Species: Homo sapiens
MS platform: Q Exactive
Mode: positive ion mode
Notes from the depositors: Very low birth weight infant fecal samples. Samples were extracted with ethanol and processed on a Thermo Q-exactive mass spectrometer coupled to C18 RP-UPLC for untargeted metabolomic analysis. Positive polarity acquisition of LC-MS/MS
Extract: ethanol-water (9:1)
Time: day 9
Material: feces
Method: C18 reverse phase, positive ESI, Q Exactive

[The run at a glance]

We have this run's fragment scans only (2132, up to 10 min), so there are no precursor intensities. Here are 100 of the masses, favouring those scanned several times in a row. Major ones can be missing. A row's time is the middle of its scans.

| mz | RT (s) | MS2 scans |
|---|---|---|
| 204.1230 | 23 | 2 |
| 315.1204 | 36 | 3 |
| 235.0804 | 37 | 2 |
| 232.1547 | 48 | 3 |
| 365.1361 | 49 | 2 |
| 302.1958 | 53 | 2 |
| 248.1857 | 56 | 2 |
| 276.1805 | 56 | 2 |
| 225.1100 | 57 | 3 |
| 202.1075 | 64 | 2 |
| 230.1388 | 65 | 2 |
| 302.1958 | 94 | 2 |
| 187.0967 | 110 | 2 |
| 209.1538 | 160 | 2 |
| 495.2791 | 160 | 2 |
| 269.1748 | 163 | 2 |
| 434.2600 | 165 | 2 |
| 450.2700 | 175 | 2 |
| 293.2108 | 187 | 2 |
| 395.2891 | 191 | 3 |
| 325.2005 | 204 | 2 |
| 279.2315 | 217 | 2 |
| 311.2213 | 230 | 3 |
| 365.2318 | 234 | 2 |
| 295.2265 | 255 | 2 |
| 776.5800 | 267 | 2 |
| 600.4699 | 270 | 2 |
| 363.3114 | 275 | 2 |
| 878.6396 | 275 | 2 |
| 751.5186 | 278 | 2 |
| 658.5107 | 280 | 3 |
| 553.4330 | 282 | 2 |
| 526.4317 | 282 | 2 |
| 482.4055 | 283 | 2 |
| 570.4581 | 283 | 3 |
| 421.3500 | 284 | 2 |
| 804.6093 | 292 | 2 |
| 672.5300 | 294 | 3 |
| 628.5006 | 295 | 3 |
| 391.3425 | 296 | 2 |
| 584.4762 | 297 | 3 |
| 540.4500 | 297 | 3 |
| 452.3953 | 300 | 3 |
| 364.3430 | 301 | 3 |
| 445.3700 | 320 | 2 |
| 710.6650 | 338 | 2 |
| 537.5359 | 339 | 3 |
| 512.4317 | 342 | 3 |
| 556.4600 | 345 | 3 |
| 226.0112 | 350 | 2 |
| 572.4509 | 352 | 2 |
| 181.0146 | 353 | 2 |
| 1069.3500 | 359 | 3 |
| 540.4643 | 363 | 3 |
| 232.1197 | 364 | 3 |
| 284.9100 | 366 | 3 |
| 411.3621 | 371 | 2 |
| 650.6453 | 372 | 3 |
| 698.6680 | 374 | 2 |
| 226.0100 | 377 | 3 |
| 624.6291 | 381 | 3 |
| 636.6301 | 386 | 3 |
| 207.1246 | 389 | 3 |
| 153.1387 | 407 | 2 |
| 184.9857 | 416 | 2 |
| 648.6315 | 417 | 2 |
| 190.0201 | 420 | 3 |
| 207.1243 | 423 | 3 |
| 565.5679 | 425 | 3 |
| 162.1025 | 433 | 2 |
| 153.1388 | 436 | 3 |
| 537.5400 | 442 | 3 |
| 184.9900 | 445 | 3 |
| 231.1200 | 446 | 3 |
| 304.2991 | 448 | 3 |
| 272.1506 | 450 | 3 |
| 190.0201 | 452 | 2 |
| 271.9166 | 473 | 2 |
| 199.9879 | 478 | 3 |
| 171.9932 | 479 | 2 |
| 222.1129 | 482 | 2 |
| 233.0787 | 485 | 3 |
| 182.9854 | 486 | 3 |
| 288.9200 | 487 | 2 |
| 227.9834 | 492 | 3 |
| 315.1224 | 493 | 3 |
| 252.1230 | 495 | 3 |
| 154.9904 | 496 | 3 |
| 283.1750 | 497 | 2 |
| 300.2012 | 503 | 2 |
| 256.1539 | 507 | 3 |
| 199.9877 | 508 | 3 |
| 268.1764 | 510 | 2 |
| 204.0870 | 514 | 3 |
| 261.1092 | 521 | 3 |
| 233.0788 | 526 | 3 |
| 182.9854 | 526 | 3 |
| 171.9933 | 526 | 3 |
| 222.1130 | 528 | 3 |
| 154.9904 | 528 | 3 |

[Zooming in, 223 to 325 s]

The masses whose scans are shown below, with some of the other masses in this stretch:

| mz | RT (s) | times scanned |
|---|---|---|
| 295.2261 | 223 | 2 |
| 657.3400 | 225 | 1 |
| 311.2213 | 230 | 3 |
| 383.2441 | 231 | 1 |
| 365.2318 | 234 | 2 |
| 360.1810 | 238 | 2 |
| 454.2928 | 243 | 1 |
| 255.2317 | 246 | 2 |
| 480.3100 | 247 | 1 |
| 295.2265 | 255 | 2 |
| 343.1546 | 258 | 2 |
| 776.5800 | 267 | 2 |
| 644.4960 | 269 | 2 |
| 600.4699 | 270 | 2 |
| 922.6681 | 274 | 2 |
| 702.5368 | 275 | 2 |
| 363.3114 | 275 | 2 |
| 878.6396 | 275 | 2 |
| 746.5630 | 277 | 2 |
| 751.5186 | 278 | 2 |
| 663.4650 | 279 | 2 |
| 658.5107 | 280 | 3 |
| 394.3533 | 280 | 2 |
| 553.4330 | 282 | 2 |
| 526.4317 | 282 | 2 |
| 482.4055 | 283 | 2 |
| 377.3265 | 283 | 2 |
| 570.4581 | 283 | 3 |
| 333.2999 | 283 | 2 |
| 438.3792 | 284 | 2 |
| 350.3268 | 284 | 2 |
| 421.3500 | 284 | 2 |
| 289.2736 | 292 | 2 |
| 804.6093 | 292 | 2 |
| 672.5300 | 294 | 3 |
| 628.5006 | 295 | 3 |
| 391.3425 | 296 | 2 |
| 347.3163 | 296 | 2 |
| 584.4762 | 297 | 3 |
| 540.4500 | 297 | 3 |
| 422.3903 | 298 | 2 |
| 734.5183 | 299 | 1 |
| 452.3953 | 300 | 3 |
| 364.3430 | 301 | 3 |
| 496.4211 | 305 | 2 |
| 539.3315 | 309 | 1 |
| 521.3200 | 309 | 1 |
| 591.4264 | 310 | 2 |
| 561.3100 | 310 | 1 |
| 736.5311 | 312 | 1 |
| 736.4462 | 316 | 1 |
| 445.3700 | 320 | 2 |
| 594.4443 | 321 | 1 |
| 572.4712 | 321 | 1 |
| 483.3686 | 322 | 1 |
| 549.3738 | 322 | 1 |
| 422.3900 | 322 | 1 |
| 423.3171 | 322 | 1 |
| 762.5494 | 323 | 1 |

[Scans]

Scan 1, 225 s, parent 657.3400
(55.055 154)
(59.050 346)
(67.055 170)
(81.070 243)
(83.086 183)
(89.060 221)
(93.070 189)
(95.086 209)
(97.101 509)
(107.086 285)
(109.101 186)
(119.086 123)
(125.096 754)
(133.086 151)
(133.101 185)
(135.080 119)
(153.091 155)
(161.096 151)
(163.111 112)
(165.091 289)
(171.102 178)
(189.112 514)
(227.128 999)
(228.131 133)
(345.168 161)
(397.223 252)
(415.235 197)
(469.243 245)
Small ions: 133.101 C10H13+, 119.086 C9H11+, 109.101 C8H13+, 107.086 C8H11+, 97.101 C7H13+, 95.086 C7H11+, 93.070 C7H9+, 89.060 C4H9O2+, 83.086 C6H11+, 81.070 C6H9+, 67.055 C5H7+, 59.050 C3H7O+, 55.055 C4H7+. Possible markers: 89.060 (polyethylene glycol unit). Tentative formulas, best first: C33H54O11P+ 0.15.

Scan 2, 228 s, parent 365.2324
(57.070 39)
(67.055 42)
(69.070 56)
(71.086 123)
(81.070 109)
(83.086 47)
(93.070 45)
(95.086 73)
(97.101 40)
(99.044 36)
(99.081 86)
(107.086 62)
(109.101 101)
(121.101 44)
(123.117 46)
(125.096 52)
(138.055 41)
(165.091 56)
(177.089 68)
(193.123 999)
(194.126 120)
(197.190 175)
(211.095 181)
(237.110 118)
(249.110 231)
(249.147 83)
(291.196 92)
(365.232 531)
Tentative composition C19H34NaO5+. Another ion of the same compound would help confirm this.
Assigned peaks: 67.055 C5H7+; 69.070 C5H9+; 71.086 C5H11+; 81.070 C6H9+; 83.086 C6H11+; 93.070 C7H9+; 95.086 C7H11+; 99.081 C6H11O+; 107.086 C8H11+; 109.101 C8H13+; 121.101 C9H13+; 123.117 C9H15+; 125.096 C8H13O+; 165.091 C10H13O2+; 177.089 C9H14NaO2+ (loss of C10H20O3); 193.123 C12H17O2+; 197.190 C13H25O+ (loss of C6H9NaO4); 211.095 C9H16NaO4+ (loss of C10H18O); 237.110 C11H18NaO4+ (loss of C8H16O); 249.110 C12H18NaO4+ (loss of C7H16O); 249.147 C13H22NaO3+ (loss of C6H12O2); 291.196 C18H27O3+; 365.232 C19H34NaO5+ (precursor)

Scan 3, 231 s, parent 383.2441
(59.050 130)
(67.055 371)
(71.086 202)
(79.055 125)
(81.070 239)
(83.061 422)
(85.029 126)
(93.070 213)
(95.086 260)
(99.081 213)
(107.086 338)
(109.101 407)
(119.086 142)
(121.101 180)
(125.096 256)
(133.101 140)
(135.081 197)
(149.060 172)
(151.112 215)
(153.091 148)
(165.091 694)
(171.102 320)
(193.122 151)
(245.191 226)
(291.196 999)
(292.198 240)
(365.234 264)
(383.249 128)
Tentative composition C21H35O6+. A better scan would help confirm this.
Assigned peaks: 59.050 C3H7O+; 67.055 C5H7+; 71.086 C5H11+; 79.055 C6H7+; 81.070 C6H9+; 85.029 C4H5O2+; 93.070 C7H9+; 95.086 C7H11+; 99.081 C6H11O+; 107.086 C8H11+; 109.101 C8H13+; 119.086 C9H11+; 121.101 C9H13+; 125.096 C8H13O+; 133.101 C10H13+; 135.081 C9H11O+; 149.060 C9H9O2+; 151.112 C10H15O+; 153.091 C9H13O2+; 165.091 C10H13O2+; 171.102 C9H15O3+; 193.122 C12H17O2+ (loss of C9H18O4); 245.191 C17H25O+ (loss of C4H10O5); 291.196 C18H27O3+ (loss of C3H8O3); 365.234 C21H33O5+ (loss of H2O)

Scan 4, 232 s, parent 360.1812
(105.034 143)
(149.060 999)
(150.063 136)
Tentative composition C20H26NO5+.
Assigned peaks: 105.034 C7H5O+; 149.060 C9H9O2+

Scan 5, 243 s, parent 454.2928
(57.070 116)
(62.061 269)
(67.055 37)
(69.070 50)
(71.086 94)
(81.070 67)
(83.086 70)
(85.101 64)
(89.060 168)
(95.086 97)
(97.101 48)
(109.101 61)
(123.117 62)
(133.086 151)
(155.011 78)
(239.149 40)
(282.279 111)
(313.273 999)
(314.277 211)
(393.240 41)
lysophosphatidylethanolamine; LPE 16:0; C21H44NO7P; [M+H]+.
Assigned peaks: 57.070 C4H9+; 62.061 C2H8NO+; 69.070 C5H9+; 71.086 C5H11+; 81.070 C6H9+; 83.086 C6H11+; 85.101 C6H13+; 89.060 C4H9O2+; 95.086 C7H11+; 97.101 C7H13+; 109.101 C8H13+; 123.117 C9H15+; 133.086 C6H13O3+; 155.011 C3H8O5P+; 282.279 C18H36NO+ (loss of C3H9O6P); 313.273 C19H37O3+ (loss of C2H8NO4P); 393.240 C19H38O6P+ (loss of C2H7NO)

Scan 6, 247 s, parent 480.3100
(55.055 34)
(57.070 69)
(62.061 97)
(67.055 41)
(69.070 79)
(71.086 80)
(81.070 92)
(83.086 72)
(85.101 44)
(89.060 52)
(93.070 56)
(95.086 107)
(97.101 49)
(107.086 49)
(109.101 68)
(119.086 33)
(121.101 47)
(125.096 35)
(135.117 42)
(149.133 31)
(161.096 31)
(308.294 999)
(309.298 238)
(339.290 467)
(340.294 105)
lysophosphatidylethanolamine; LPE 18:1; C23H46NO7P; [M+H]+.
Assigned peaks: 57.070 C4H9+; 62.061 C2H8NO+; 67.055 C5H7+; 69.070 C5H9+; 71.086 C5H11+; 81.070 C6H9+; 83.086 C6H11+; 85.101 C6H13+; 89.060 C4H9O2+; 93.070 C7H9+; 95.086 C7H11+; 97.101 C7H13+; 107.086 C8H11+; 109.101 C8H13+; 121.101 C9H13+; 135.117 C10H15+; 308.294 C20H38NO+ (loss of C3H9O6P); 339.290 C21H39O3+ (loss of C2H8NO4P)

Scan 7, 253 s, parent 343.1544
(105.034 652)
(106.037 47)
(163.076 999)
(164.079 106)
[M+H]+ of C20H22O5; best candidate, uncertain: Di(propylene glycol) dibenzoate, CC(COCC(C)OC(=O)c1ccccc1)OC(=O)c1ccccc1.
Possible structures for C20H22O5 [M+H]+ (probability): Di(propylene glycol) dibenzoate, CC(COCC(C)OC(=O)c1ccccc1)OC(=O)c1ccccc1 (61%); 2-(2-benzoyloxypropoxy)propyl benzoate, CC(COC(=O)c1ccccc1)OCC(C)OC(=O)c1ccccc1 (11%); 3-(3-benzoyloxypropoxy)propyl benzoate, O=C(OCCCOCCCOC(=O)c1ccccc1)c1ccccc1 (10%); 2-(1-benzoyloxypropan-2-yloxy)propyl benzoate, CC(COC(=O)c1ccccc1)OC(C)COC(=O)c1ccccc1 (9%); none of these (9%)
Assigned peaks: 105.034 C7H5O+; 163.076 C10H11O2+ (loss of C10H12O3)

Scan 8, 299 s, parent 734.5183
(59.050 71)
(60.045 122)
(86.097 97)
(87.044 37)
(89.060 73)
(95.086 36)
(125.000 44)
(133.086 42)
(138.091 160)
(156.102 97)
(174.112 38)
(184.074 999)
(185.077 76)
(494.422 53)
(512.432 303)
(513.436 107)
Small ions: 156.102 C8H14NO2+, 89.060 C4H9O2+, 86.097 C5H12N+, 60.045 C2H6NO+, 59.050 C3H7O+.

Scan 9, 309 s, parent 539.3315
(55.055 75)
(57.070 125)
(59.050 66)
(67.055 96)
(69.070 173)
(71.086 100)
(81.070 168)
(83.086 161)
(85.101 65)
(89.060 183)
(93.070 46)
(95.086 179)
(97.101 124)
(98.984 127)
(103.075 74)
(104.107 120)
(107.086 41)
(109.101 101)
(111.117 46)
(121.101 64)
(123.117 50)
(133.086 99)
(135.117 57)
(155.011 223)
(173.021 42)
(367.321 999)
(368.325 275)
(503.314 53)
A weak lead: LPG 20:1, C26H51O9P, [M+H]+.
Assigned peaks: 55.055 C4H7+; 57.070 C4H9+; 59.050 C3H7O+; 67.055 C5H7+; 69.070 C5H9+; 71.086 C5H11+; 81.070 C6H9+; 83.086 C6H11+; 85.101 C6H13+; 89.060 C4H9O2+; 93.070 C7H9+; 95.086 C7H11+; 97.101 C7H13+; 98.984 H4O4P+; 103.075 C5H11O2+; 107.086 C8H11+; 109.101 C8H13+; 111.117 C8H15+; 121.101 C9H13+; 123.117 C9H15+; 133.086 C6H13O3+; 135.117 C10H15+; 155.011 C3H8O5P+; 173.021 C3H10O6P+; 367.321 C23H43O3+ (loss of C3H9O6P); 503.314 C26H48O7P+ (loss of 2 H2O)

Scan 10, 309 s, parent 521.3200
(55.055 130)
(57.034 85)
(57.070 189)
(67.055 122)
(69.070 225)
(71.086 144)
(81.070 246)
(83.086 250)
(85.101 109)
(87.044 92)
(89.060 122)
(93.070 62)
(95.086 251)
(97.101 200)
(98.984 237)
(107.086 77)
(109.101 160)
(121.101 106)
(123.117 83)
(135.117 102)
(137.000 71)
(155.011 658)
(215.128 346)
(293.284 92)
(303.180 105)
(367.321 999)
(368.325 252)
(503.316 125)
Elutes with scan 9, and together they fit one molecule, C26H51O9P, as [M+H]+ there and [M+H-H2O]+ here. From this scan alone: Small ions: 135.117 C10H15+, 123.117 C9H15+, 121.101 C9H13+, 109.101 C8H13+, 107.086 C8H11+, 97.101 C7H13+, 95.086 C7H11+, 93.070 C7H9+, 89.060 C4H9O2+, 87.044 C4H7O2+, 85.101 C6H13+, 83.086 C6H11+, 81.070 C6H9+, 71.086 C5H11+, 69.070 C5H9+, 67.055 C5H7+, 57.070 C4H9+, 57.034 C3H5O+, 55.055 C4H7+.

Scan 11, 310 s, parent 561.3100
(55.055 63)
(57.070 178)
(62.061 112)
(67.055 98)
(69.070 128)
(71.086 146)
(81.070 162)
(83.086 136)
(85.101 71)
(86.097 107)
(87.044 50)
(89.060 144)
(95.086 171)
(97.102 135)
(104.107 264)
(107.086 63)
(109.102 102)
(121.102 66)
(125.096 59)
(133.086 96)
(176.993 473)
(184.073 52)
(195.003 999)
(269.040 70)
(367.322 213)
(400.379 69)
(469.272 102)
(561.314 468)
Comes out with scan 9, and the two masses fit one molecule, C26H51O9P, as [M+H]+ there and [M+Na]+ here. From this scan alone: Small ions: 121.102 C9H13+, 109.102 C8H13+, 107.086 C8H11+, 104.107 C5H14NO+, 97.102 C7H13+, 95.086 C7H11+, 89.060 C4H9O2+, 87.044 C4H7O2+, 86.097 C5H12N+, 85.101 C6H13+, 83.086 C6H11+, 81.070 C6H9+, 71.086 C5H11+, 69.070 C5H9+, 67.055 C5H7+, 62.061 C2H8NO+, 57.070 C4H9+, 55.055 C4H7+. Possible markers: 104.107 (choline).

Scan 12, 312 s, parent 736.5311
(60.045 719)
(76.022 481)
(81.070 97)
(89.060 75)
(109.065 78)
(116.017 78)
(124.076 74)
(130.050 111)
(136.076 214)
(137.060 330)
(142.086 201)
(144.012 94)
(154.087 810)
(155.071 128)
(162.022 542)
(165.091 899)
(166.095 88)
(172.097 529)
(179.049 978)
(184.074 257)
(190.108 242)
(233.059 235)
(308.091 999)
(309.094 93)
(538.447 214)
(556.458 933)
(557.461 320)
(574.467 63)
Small ions: 130.050 C5H8NO3+, 89.060 C4H9O2+, 81.070 C6H9+, 60.045 C2H6NO+. Tentative formulas, best first: C42H75NO7P+ 0.28.

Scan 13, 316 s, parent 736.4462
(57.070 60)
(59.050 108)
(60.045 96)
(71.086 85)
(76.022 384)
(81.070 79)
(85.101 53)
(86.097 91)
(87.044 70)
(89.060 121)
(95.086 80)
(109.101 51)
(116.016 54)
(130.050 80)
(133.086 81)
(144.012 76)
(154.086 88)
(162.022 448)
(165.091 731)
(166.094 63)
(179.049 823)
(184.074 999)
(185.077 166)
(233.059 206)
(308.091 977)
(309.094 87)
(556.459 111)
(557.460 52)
Small ions: 130.050 C5H8NO3+, 109.101 C8H13+, 95.086 C7H11+, 89.060 C4H9O2+, 87.044 C4H7O2+, 86.097 C5H12N+, 85.101 C6H13+, 81.070 C6H9+, 71.086 C5H11+, 60.045 C2H6NO+, 59.050 C3H7O+, 57.070 C4H9+.

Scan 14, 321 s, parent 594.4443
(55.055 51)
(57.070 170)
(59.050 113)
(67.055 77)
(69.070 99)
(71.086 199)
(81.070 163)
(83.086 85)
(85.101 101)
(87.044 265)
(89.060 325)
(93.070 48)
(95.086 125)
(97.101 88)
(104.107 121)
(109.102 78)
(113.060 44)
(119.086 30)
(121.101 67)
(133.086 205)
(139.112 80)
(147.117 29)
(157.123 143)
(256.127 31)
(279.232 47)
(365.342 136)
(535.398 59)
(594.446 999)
Small ions: 147.117 C11H15+, 121.101 C9H13+, 119.086 C9H11+, 109.102 C8H13+, 104.107 C5H14NO+, 97.101 C7H13+, 95.086 C7H11+, 93.070 C7H9+, 89.060 C4H9O2+, 87.044 C4H7O2+, 85.101 C6H13+, 83.086 C6H11+, 81.070 C6H9+, 71.086 C5H11+, 69.070 C5H9+, 67.055 C5H7+, 59.050 C3H7O+, 57.070 C4H9+, 55.055 C4H7+. Possible markers: 104.107 (choline), 89.060 (polyethylene glycol unit).

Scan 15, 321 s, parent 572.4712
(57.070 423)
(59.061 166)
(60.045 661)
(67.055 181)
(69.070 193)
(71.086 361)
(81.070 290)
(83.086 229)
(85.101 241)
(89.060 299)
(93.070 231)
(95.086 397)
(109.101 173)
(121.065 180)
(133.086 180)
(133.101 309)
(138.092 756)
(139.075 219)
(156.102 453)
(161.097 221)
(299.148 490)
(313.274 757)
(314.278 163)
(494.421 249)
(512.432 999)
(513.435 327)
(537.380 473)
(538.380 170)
Small ions: 133.101 C10H13+, 133.086 C6H13O3+, 109.101 C8H13+, 95.086 C7H11+, 93.070 C7H9+, 89.060 C4H9O2+, 85.101 C6H13+, 83.086 C6H11+, 81.070 C6H9+, 71.086 C5H11+, 69.070 C5H9+, 67.055 C5H7+, 60.045 C2H6NO+, 59.061 C2H7N2+, 57.070 C4H9+. Possible markers: 133.086 (polyethylene glycol unit), 89.060 (polyethylene glycol unit).

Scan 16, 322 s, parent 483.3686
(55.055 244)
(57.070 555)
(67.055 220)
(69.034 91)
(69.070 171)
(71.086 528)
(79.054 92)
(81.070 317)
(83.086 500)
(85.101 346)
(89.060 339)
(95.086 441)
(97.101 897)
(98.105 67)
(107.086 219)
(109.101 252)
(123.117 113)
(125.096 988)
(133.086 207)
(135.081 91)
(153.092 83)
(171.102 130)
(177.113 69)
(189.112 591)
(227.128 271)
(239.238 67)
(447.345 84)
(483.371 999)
Tentative composition C28H51O6+. Possibly formed in the source.
Assigned peaks: 55.055 C4H7+; 57.070 C4H9+; 67.055 C5H7+; 69.034 C4H5O+; 69.070 C5H9+; 71.086 C5H11+; 79.054 C6H7+; 81.070 C6H9+; 83.086 C6H11+; 85.101 C6H13+; 95.086 C7H11+; 97.101 C7H13+; 107.086 C8H11+; 109.101 C8H13+; 123.117 C9H15+; 125.096 C8H13O+; 135.081 C9H11O+; 153.092 C9H13O2+; 171.102 C9H15O3+; 189.112 C9H17O4+; 227.128 C12H19O4+; 239.238 C16H31O+; 483.371 C28H51O6+ (precursor)

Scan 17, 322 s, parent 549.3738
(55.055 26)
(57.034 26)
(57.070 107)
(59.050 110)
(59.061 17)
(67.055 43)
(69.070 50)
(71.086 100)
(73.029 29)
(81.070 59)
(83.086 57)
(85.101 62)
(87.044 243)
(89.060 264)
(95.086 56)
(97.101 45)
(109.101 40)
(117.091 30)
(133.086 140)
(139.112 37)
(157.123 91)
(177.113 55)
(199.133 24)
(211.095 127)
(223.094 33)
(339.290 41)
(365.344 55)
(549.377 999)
Tentative composition C30H54NaO7+.
Assigned peaks: 55.055 C4H7+; 57.034 C3H5O+; 57.070 C4H9+; 59.050 C3H7O+; 67.055 C5H7+; 69.070 C5H9+; 71.086 C5H11+; 73.029 C3H5O2+; 81.070 C6H9+; 83.086 C6H11+; 85.101 C6H13+; 87.044 C4H7O2+; 95.086 C7H11+; 97.101 C7H13+; 109.101 C8H13+; 117.091 C6H13O2+; 139.112 C9H15O+; 157.123 C9H17O2+; 199.133 C11H19O3+; 211.095 C9H16NaO4+; 223.094 C10H16NaO4+; 339.290 C21H39O3+; 365.344 C24H45O2+ (loss of C6H9NaO5); 549.377 C30H54NaO7+ (precursor)

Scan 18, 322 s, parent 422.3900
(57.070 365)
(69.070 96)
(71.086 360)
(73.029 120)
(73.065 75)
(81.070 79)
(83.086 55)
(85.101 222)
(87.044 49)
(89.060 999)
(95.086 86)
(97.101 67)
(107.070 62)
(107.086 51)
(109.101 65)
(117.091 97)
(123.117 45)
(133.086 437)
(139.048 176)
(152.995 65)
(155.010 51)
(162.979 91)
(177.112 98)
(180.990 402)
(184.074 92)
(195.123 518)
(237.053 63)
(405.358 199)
Small ions: 109.101 C8H13+, 107.086 C8H11+, 107.070 C4H11O3+, 97.101 C7H13+, 95.086 C7H11+, 89.060 C4H9O2+, 85.101 C6H13+, 83.086 C6H11+, 81.070 C6H9+, 73.065 C4H9O+, 73.029 C3H5O2+, 71.086 C5H11+, 69.070 C5H9+, 57.070 C4H9+. Possible markers: 89.060 (polyethylene glycol unit).

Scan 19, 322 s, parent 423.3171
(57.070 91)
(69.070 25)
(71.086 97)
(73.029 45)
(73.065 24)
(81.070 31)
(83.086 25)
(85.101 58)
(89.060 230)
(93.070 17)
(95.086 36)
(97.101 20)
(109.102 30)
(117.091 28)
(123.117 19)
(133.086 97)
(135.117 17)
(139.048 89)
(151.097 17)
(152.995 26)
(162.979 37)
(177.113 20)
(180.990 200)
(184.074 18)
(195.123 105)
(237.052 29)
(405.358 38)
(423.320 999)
Small ions: 135.117 C10H15+, 123.117 C9H15+, 109.102 C8H13+, 97.101 C7H13+, 95.086 C7H11+, 93.070 C7H9+, 89.060 C4H9O2+, 85.101 C6H13+, 83.086 C6H11+, 81.070 C6H9+, 73.065 C4H9O+, 73.029 C3H5O2+, 71.086 C5H11+, 69.070 C5H9+, 57.070 C4H9+. Possible markers: 89.060 (polyethylene glycol unit).

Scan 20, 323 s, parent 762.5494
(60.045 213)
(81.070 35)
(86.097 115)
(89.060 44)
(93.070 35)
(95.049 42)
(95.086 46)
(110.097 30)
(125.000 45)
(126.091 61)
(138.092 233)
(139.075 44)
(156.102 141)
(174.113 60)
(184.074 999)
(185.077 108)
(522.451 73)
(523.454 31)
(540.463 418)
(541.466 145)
Small ions: 86.097 C5H12N+, 60.045 C2H6NO+.

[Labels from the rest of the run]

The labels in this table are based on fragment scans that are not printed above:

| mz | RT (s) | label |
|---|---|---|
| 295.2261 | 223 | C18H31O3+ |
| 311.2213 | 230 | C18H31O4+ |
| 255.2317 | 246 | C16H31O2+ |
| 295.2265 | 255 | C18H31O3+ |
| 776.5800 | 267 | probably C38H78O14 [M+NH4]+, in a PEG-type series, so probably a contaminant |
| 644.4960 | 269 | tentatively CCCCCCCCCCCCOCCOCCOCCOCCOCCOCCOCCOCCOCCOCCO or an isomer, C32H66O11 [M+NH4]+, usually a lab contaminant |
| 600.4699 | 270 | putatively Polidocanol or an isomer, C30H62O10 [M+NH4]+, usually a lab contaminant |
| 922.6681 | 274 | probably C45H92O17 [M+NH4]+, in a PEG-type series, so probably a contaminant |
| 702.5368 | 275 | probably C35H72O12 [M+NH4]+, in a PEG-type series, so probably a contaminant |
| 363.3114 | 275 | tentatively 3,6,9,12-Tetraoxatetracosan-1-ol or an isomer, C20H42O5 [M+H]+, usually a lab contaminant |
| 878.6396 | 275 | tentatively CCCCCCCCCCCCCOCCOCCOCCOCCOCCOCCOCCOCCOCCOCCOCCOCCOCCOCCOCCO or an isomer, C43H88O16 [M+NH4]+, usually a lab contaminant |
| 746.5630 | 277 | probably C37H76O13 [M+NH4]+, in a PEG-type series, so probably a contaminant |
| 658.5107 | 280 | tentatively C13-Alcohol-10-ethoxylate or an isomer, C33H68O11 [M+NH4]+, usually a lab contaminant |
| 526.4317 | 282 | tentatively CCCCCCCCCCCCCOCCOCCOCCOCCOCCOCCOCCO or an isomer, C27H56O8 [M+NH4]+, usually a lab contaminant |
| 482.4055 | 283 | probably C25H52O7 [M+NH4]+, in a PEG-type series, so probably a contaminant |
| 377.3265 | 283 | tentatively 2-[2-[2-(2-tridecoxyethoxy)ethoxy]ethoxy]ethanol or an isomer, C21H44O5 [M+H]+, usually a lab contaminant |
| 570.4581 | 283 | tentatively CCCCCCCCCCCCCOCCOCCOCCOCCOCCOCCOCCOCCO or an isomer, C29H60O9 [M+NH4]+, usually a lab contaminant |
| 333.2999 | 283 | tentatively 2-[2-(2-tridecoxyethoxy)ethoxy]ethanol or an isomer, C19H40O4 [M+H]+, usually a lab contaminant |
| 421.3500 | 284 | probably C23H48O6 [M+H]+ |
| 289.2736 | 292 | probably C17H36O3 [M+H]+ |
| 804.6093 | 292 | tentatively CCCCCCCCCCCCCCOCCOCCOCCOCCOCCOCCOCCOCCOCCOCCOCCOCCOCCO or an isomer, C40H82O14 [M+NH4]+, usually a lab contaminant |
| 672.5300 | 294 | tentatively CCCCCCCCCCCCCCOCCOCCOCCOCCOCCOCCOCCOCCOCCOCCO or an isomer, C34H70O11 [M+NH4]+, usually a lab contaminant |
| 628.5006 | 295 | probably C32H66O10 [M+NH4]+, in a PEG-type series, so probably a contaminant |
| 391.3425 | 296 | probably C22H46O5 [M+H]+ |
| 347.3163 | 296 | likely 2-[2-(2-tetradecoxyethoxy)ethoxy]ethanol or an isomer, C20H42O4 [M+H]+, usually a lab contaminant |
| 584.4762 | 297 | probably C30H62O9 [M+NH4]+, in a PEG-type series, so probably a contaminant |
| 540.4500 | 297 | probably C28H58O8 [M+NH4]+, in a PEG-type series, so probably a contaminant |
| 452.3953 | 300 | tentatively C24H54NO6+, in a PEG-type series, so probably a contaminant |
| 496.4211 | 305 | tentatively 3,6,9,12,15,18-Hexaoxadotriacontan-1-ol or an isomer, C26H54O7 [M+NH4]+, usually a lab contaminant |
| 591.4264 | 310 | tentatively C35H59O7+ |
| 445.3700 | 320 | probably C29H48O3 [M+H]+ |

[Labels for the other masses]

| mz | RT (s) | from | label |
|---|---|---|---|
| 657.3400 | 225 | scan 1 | unassigned |
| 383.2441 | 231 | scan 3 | tentatively C21H35O6+ |
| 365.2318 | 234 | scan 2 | tentatively C19H34NaO5+ |
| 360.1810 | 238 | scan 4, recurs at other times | tentatively C20H26NO5+ (perhaps background, or a peak's tail) |
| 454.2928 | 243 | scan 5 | LPE 16:0, C21H44NO7P [M+H]+ |
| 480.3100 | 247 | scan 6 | LPE 18:1, C23H46NO7P [M+H]+ |
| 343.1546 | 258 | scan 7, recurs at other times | tentatively Di(propylene glycol) dibenzoate, C20H22O5 [M+H]+, usually a lab contaminant (perhaps background, or a peak's tail) |
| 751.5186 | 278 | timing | probably [M+Na]+ of the molecule that gives 746.5630 (C37H76O13), in a PEG-type series, so probably a contaminant |
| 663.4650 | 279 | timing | probably [M+Na]+ of the molecule that gives 658.5107 (tentatively C13-Alcohol-10-ethoxylate or an isomer), usually a lab contaminant |
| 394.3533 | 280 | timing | probably [M+NH4]+ of the molecule that gives 377.3265 (C21H44O5), usually a lab contaminant |
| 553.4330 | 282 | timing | probably [M+H]+ of the molecule that gives 570.4581 (tentatively CCCCCCCCCCCCCOCCOCCOCCOCCOCCOCCOCCOCCO or an isomer), usually a lab contaminant |
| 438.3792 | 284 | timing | probably [M+NH4]+ of the molecule that gives 421.3500 (C23H48O6) |
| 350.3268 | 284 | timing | probably [M+NH4]+ of the molecule that gives 333.2999 (tentatively 2-[2-(2-tridecoxyethoxy)ethoxy]ethanol or an isomer), usually a lab contaminant |
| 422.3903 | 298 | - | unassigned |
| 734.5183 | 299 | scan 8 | unassigned |
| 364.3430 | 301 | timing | probably [M+NH4]+ of the molecule that gives 347.3163 (likely 2-[2-(2-tetradecoxyethoxy)ethoxy]ethanol or an isomer), usually a lab contaminant |
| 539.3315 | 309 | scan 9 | tentatively LPG 20:1, C26H51O9P [M+H]+ |
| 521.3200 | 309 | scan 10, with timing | probably [M+H-H2O]+ of the molecule that gives 539.3315 (tentatively LPG 20:1) |
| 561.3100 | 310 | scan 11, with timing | probably [M+Na]+ of the molecule that gives 539.3315 (tentatively LPG 20:1) |
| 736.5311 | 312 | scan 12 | unassigned |
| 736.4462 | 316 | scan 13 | unassigned |
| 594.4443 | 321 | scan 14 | unassigned |
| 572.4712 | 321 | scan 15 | unassigned |
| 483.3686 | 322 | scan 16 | tentatively C28H51O6+ |
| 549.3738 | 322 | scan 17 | tentatively C30H54NaO7+ |
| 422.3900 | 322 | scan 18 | unassigned |
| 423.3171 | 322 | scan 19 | unassigned |
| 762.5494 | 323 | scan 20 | unassigned |

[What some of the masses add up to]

- At 277 s, 2 masses probably come from one molecule, C37H76O13, in a PEG-type series, so probably a contaminant: 746.5630 [M+NH4]+ and 751.5186 [M+Na]+.
- At 280 s, 2 masses probably come from one molecule, tentatively C13-Alcohol-10-ethoxylate or an isomer (C33H68O11), usually a lab contaminant: 658.5107 [M+NH4]+ and 663.4650 [M+Na]+.
- At 283 s, 2 masses probably come from one molecule, tentatively 2-[2-[2-(2-tridecoxyethoxy)ethoxy]ethoxy]ethanol or an isomer (C21H44O5), usually a lab contaminant: 377.3265 [M+H]+ and 394.3533 [M+NH4]+.
- At 283 s, 2 masses probably come from one molecule, tentatively CCCCCCCCCCCCCOCCOCCOCCOCCOCCOCCOCCOCCO or an isomer (C29H60O9), usually a lab contaminant: 570.4581 [M+NH4]+ and 553.4330 [M+H]+.
- At 283 s, 2 masses probably come from one molecule, tentatively 2-[2-(2-tridecoxyethoxy)ethoxy]ethanol or an isomer (C19H40O4), usually a lab contaminant: 333.2999 [M+H]+ and 350.3268 [M+NH4]+.
- At 284 s, 2 masses probably come from one molecule, C23H48O6: 421.3500 [M+H]+ and 438.3792 [M+NH4]+.
- At 296 s, 2 masses probably come from one molecule, likely 2-[2-(2-tetradecoxyethoxy)ethoxy]ethanol or an isomer (C20H42O4), usually a lab contaminant: 347.3163 [M+H]+ and 364.3430 [M+NH4]+.
- At 309 s, 3 masses probably come from one molecule, tentatively LPG 20:1 (C26H51O9P): 539.3315 [M+H]+, 561.3100 [M+Na]+ and 521.3200 [M+H-H2O]+.